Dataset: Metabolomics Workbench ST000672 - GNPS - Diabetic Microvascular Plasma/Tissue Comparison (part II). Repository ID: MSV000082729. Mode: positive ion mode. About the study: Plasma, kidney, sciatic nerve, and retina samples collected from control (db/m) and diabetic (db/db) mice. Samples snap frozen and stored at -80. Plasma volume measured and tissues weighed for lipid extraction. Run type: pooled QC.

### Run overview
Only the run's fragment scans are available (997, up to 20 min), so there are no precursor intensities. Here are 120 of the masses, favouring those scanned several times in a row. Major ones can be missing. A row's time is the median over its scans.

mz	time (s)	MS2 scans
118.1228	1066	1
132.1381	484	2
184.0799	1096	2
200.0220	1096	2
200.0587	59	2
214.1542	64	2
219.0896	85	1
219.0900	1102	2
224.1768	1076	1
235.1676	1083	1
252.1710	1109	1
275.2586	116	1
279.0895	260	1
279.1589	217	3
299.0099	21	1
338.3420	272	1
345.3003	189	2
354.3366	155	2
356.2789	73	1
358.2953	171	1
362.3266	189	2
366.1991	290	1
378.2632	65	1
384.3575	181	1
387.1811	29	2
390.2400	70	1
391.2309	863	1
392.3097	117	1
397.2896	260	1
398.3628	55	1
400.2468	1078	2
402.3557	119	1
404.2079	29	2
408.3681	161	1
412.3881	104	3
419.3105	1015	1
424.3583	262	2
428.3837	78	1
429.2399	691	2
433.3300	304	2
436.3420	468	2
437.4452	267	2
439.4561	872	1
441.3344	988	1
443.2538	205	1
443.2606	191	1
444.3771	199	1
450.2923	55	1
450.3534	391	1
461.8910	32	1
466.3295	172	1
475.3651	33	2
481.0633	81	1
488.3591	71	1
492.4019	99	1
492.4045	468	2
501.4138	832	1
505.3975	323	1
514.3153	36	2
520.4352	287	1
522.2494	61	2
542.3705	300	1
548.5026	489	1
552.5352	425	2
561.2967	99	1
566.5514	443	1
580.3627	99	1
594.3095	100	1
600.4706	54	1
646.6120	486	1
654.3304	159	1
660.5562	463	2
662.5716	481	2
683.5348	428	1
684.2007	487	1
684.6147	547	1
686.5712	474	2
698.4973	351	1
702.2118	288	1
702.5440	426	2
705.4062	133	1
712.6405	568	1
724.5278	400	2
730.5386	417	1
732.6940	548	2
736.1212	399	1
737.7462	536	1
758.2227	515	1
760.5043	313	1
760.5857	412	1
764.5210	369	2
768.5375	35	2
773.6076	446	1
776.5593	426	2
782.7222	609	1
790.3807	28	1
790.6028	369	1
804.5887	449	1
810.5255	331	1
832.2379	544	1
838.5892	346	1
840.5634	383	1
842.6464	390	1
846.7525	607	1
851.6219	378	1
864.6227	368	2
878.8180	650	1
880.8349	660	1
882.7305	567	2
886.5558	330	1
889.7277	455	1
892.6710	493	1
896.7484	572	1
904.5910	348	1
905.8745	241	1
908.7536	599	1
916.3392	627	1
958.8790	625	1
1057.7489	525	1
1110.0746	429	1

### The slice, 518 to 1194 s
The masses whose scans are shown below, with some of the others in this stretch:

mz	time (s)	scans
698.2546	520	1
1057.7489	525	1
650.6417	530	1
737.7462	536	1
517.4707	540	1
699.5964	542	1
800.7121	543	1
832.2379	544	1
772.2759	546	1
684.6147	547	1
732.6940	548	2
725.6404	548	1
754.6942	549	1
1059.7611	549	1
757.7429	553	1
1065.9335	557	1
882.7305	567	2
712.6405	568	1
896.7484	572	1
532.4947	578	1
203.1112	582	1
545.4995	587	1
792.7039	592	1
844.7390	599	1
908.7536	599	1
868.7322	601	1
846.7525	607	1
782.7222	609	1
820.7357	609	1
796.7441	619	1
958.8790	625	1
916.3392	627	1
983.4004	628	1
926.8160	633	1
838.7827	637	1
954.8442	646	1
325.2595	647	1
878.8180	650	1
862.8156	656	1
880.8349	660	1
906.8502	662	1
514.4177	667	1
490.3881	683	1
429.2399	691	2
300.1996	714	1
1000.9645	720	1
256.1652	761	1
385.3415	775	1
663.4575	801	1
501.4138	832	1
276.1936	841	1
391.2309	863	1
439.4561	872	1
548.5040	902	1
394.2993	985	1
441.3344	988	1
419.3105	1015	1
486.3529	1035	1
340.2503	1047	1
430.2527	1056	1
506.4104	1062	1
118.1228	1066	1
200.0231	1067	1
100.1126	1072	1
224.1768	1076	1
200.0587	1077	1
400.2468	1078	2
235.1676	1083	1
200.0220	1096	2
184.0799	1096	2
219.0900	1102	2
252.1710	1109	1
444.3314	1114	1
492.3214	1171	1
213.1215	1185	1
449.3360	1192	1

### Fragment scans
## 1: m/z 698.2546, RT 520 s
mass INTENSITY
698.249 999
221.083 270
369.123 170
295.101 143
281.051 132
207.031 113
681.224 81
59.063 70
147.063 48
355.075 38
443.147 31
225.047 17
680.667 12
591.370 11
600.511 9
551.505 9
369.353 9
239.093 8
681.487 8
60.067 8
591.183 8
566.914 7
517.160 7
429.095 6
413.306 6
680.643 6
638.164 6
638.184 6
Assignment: Likely siloxane background ion. Estimated probability 0.95.

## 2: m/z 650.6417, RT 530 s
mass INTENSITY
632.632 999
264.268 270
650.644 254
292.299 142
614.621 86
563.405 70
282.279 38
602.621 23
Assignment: C42H84NO3+; most likely C42H83NO3 as [M+H]+. No structure assigned. Estimated probability 0.98. Class: Sphingolipids.
Fragment ions: 264.268: C18H34N+; 292.299: C20H38N+; 614.621: C42H80NO+; 632.632: C42H82NO2+; 650.644: C42H84NO3+ precursor

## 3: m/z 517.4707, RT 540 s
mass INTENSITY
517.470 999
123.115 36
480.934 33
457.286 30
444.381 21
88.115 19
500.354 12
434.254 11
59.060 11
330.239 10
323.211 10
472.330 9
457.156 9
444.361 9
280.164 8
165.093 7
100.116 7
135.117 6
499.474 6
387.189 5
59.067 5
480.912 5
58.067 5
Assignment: By mass alone: 135.117 C10H15+, 59.060 C2H7N2+.

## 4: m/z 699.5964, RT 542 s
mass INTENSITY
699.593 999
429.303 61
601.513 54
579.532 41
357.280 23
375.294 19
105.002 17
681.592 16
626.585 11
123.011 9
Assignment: Likely inorganic or metal-containing ion. Estimated probability 0.80.

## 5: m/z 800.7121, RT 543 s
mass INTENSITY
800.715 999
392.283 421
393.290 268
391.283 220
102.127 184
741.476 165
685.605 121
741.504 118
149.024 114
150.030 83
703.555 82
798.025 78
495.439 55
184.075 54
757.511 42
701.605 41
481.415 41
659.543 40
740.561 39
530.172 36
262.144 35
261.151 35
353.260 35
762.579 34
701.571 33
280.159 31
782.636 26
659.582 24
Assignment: Tentative composition C51H94NO5+. Estimated probability 0.54.
Fragment ions: 149.024: C8H5O3+; 150.030: C8H6O3+•; 184.075: C12H10NO+; 262.144: C15H20NO3+; 391.283: C24H39O4+; 393.290: C23H39NO4+•; 495.439: C31H59O4+; 685.605: C44H79NO4+•; 701.605: C45H81O5+; 800.715: C51H94NO5+ precursor

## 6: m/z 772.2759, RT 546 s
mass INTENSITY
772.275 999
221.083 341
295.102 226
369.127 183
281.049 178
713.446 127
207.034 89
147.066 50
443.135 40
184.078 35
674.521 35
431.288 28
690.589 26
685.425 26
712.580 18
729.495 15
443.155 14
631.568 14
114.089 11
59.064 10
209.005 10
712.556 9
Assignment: Likely siloxane background ion. Estimated probability 0.95.

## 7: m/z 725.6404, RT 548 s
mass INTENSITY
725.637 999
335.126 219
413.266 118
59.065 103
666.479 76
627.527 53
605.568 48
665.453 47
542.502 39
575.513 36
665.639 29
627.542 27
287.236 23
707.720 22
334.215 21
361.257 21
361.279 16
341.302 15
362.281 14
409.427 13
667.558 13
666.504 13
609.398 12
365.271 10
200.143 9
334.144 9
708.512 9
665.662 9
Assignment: The ion is C43H85N2O6+. This ion alone may not settle the call.

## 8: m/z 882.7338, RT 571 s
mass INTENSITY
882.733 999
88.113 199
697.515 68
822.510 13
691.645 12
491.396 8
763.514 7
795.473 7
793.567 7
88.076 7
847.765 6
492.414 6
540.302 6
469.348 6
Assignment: The ion is C59H96NO4+. This ion alone may not settle the call. Estimated probability 0.91.
Fragment ions: 88.113: C5H14N+; 882.733: C59H96NO4+ precursor

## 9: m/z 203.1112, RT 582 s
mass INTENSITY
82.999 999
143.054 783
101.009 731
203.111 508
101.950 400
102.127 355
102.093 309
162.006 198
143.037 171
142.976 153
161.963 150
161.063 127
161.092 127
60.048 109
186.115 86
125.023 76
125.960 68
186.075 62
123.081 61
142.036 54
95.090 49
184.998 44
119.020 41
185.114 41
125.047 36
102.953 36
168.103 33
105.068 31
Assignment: Unassigned.

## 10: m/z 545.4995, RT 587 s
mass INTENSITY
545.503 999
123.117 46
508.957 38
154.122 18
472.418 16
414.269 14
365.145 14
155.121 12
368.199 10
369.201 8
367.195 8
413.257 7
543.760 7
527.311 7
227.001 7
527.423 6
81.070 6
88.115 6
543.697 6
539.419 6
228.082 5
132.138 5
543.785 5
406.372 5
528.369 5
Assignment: By mass alone: 132.138 C7H18NO+, 123.117 C9H15+, 81.070 C6H9+.

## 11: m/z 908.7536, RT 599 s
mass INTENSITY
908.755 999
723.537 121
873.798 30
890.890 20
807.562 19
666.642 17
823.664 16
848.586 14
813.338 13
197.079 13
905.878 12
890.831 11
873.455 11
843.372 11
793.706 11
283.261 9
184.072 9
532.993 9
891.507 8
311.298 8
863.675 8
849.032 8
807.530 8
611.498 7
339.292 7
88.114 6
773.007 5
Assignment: Tentative composition C58H100NO6+. The selected precursor is its M+2 isotope peak.

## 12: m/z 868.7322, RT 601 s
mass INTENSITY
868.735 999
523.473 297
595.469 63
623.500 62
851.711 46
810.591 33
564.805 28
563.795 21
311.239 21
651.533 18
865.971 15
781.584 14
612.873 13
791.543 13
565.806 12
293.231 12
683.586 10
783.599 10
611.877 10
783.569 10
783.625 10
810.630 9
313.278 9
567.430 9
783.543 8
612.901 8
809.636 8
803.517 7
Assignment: C55H98NO6+; most likely C55H94O6 as [M+NH4]+. No structure assigned. Estimated probability 0.95. Class: Glycerolipids.
Fragment ions: 311.239: C22H31O+; 523.473: C33H63O4+; 595.469: C39H63O4+; 623.500: C41H67O4+; 651.533: C43H71O4+; 851.711: C55H95O6+; 868.735: C55H98NO6+ precursor

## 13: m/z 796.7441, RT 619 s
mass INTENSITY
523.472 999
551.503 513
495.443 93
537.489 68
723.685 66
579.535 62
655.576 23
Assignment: C49H98NO6+; most likely C49H94O6 as [M+NH4]+. No structure assigned. Estimated probability 0.96. Class: Glycerolipids.
Fragment ions: 495.443: C31H59O4+; 523.472: C33H63O4+; 537.489: C34H65O4+; 551.503: C35H67O4+; 579.535: C37H71O4+; 723.685: C46H91O5+

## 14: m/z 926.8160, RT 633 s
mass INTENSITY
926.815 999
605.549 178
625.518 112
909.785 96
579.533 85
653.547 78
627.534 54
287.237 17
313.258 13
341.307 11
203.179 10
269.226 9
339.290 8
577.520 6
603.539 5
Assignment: The ion is C59H108NO6+. Estimated probability 0.99. Class: Glycerolipids.
Fragment ions: 203.179: C15H23+; 269.226: C20H29+; 287.237: C20H31O+; 339.290: C21H39O3+; 341.307: C21H41O3+; 579.533: C37H71O4+; 605.549: C39H73O4+; 625.518: C41H69O4+; 627.534: C41H71O4+; 653.547: C43H73O4+; 926.815: C59H108NO6+ precursor

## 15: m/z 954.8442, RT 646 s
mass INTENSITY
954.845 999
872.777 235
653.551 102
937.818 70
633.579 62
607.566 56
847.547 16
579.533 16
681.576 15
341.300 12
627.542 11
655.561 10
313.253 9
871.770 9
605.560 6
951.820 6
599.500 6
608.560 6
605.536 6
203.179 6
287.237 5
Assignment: The ion is C61H112NO6+. Estimated probability 0.99. Class: Glycerolipids.
Fragment ions: 579.533: C37H71O4+; 607.566: C39H75O4+; 633.579: C41H77O4+; 653.551: C43H73O4+; 872.777: C55H102NO6+; 937.818: C61H109O6+; 954.845: C61H112NO6+ precursor

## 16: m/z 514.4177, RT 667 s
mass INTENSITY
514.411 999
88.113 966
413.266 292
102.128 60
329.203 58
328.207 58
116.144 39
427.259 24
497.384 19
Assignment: By mass alone: 102.128 C6H16N+, 88.113 C5H14N+.

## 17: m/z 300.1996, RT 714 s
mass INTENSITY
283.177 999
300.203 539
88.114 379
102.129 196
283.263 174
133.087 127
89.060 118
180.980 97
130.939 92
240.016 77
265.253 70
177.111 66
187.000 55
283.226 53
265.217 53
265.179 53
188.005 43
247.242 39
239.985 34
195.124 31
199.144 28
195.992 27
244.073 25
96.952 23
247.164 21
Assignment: By mass alone: 102.129 C6H16N+, 89.060 C4H9O2+.

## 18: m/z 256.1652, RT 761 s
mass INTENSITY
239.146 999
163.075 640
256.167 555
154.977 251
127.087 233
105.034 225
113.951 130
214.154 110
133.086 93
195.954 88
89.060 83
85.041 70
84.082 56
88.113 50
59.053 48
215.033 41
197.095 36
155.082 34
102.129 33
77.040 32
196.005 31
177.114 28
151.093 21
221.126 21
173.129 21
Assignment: Tentative composition C12H22N3O3+. A better scan would help confirm this.

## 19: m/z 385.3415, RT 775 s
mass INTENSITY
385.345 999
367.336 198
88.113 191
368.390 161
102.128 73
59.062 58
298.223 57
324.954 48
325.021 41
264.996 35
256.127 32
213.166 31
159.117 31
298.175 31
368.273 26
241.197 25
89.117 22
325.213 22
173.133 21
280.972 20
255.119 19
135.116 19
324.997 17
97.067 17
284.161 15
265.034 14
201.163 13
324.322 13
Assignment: By mass alone: 173.133 C13H17+, 159.117 C12H15+, 135.116 C10H15+, 102.128 C6H16N+, 88.113 C5H14N+.

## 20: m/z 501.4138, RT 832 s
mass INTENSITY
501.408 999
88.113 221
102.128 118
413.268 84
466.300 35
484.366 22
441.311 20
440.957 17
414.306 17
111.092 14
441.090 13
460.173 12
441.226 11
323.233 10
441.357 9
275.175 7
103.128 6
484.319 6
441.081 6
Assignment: By mass alone: 111.092 C6H11N2+, 102.128 C6H16N+.

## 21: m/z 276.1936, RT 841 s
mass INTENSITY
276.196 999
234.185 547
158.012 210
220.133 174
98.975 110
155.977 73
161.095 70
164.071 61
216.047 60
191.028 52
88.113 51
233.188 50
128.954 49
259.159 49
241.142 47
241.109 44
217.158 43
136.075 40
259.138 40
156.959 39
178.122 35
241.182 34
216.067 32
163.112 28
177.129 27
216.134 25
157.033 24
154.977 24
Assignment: By mass alone: 88.113 C5H14N+.

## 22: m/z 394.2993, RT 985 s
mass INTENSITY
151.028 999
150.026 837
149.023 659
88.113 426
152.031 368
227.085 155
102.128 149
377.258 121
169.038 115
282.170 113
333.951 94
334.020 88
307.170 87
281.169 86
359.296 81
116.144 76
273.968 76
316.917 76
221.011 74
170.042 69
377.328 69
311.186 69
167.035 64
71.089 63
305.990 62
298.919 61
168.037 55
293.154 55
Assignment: By mass alone: 116.144 C7H18N+, 102.128 C6H16N+.

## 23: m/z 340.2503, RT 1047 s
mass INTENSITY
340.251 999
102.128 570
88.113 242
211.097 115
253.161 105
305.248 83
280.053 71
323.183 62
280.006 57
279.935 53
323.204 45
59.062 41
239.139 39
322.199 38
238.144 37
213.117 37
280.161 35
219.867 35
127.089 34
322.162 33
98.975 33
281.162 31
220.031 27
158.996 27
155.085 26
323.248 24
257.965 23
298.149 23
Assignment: Candidate ion formulas, none certain: C19H34NO4+ 0.10. By mass alone: 102.128 C6H16N+, 88.113 C5H14N+.

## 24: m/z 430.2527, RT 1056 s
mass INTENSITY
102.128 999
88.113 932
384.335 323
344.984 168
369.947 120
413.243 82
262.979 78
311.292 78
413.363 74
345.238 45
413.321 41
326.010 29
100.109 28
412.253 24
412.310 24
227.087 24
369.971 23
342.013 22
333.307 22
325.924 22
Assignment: By mass alone: 102.128 C6H16N+, 88.113 C5H14N+.

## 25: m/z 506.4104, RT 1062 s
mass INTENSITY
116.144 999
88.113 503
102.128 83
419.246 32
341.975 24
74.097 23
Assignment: Candidate ion formulas, none certain: C33H52N3O+ 0.66. The first would be C33H51N3O as [M+H]+. If C33H52N3O+: fragment formulas: 116.144 C7H18N+, 102.128 C6H16N+, 88.113 C5H14N+.

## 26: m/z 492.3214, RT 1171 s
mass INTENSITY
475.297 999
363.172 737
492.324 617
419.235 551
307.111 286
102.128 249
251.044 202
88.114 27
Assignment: The ion is C28H47NO4P+. Estimated probability 0.94. Class: Organic phosphoric acids and derivatives.
Fragment ions: 307.111: C16H20O4P+; 363.172: C20H28O4P+; 419.235: C24H36O4P+; 475.297: C28H44O4P+; 492.324: C28H47NO4P+ precursor

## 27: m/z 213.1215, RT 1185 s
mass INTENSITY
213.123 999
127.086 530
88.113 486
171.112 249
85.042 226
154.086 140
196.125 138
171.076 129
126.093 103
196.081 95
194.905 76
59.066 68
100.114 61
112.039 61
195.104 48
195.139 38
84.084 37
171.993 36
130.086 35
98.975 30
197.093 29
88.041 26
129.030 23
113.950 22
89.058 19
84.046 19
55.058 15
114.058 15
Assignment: Losses from the precursor: C2H2O to 171.112. By mass alone: 171.076 C7H11N2O3+, 112.039 C5H6NO2+, 88.113 C5H14N+.

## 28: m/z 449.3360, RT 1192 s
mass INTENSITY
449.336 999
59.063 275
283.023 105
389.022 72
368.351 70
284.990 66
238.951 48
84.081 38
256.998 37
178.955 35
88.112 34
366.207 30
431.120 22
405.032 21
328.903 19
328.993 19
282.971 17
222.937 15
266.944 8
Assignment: By mass alone: 88.112 C5H14N+, 84.081 C5H10N+.

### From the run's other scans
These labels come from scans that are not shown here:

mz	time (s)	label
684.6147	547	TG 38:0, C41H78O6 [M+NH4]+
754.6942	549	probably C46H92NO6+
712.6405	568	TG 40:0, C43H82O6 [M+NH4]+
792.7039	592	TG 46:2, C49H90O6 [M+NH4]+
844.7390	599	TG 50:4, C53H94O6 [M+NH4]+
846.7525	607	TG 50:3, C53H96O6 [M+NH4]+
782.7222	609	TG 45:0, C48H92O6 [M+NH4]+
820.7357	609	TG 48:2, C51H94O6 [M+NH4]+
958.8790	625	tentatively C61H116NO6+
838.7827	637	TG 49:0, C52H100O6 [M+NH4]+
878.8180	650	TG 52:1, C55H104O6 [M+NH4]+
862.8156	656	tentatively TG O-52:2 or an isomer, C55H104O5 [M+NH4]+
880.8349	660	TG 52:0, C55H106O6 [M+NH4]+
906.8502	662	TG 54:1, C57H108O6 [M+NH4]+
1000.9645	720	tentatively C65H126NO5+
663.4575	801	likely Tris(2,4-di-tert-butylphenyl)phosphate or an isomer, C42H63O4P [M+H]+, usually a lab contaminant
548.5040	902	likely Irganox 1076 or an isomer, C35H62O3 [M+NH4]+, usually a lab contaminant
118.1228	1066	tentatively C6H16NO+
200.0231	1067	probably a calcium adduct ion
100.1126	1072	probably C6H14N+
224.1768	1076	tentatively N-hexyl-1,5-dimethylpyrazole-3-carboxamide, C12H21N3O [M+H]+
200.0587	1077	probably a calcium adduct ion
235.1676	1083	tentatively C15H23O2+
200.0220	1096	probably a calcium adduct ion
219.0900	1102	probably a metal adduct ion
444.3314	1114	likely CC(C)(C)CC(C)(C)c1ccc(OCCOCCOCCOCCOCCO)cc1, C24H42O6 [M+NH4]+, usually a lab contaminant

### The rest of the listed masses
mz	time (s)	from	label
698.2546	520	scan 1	probably a siloxane background ion
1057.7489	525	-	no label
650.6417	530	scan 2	probably C42H83NO3 [M+H]+
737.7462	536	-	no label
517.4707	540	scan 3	no label
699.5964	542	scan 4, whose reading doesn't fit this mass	no label
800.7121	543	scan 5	tentatively C51H94NO5+
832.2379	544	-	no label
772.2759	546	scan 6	probably a siloxane background ion
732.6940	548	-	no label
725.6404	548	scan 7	probably C43H85N2O6+
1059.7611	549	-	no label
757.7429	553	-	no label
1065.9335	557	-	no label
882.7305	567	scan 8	probably C59H96NO4+
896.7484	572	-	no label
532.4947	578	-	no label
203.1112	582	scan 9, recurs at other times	no label (perhaps background, or a peak's tail)
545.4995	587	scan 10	no label
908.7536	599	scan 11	perhaps an isotope peak of C58H100NO6+
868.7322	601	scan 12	probably C55H94O6 [M+NH4]+
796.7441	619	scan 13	probably C49H94O6 [M+NH4]+
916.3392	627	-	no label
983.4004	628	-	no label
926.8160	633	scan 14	C59H108NO6+
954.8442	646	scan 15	C61H112NO6+
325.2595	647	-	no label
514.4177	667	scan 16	no label
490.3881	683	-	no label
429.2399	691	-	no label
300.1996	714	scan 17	no label
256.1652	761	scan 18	tentatively C12H22N3O3+
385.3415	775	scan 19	no label
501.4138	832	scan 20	no label
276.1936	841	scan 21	no label
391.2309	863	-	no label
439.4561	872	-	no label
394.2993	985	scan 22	no label
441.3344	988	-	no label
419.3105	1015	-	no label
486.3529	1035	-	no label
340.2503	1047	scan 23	no label
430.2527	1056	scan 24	no label
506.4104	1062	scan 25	no label
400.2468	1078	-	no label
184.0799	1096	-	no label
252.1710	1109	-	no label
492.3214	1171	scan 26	C28H47NO4P+
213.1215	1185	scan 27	no label
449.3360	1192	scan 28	no label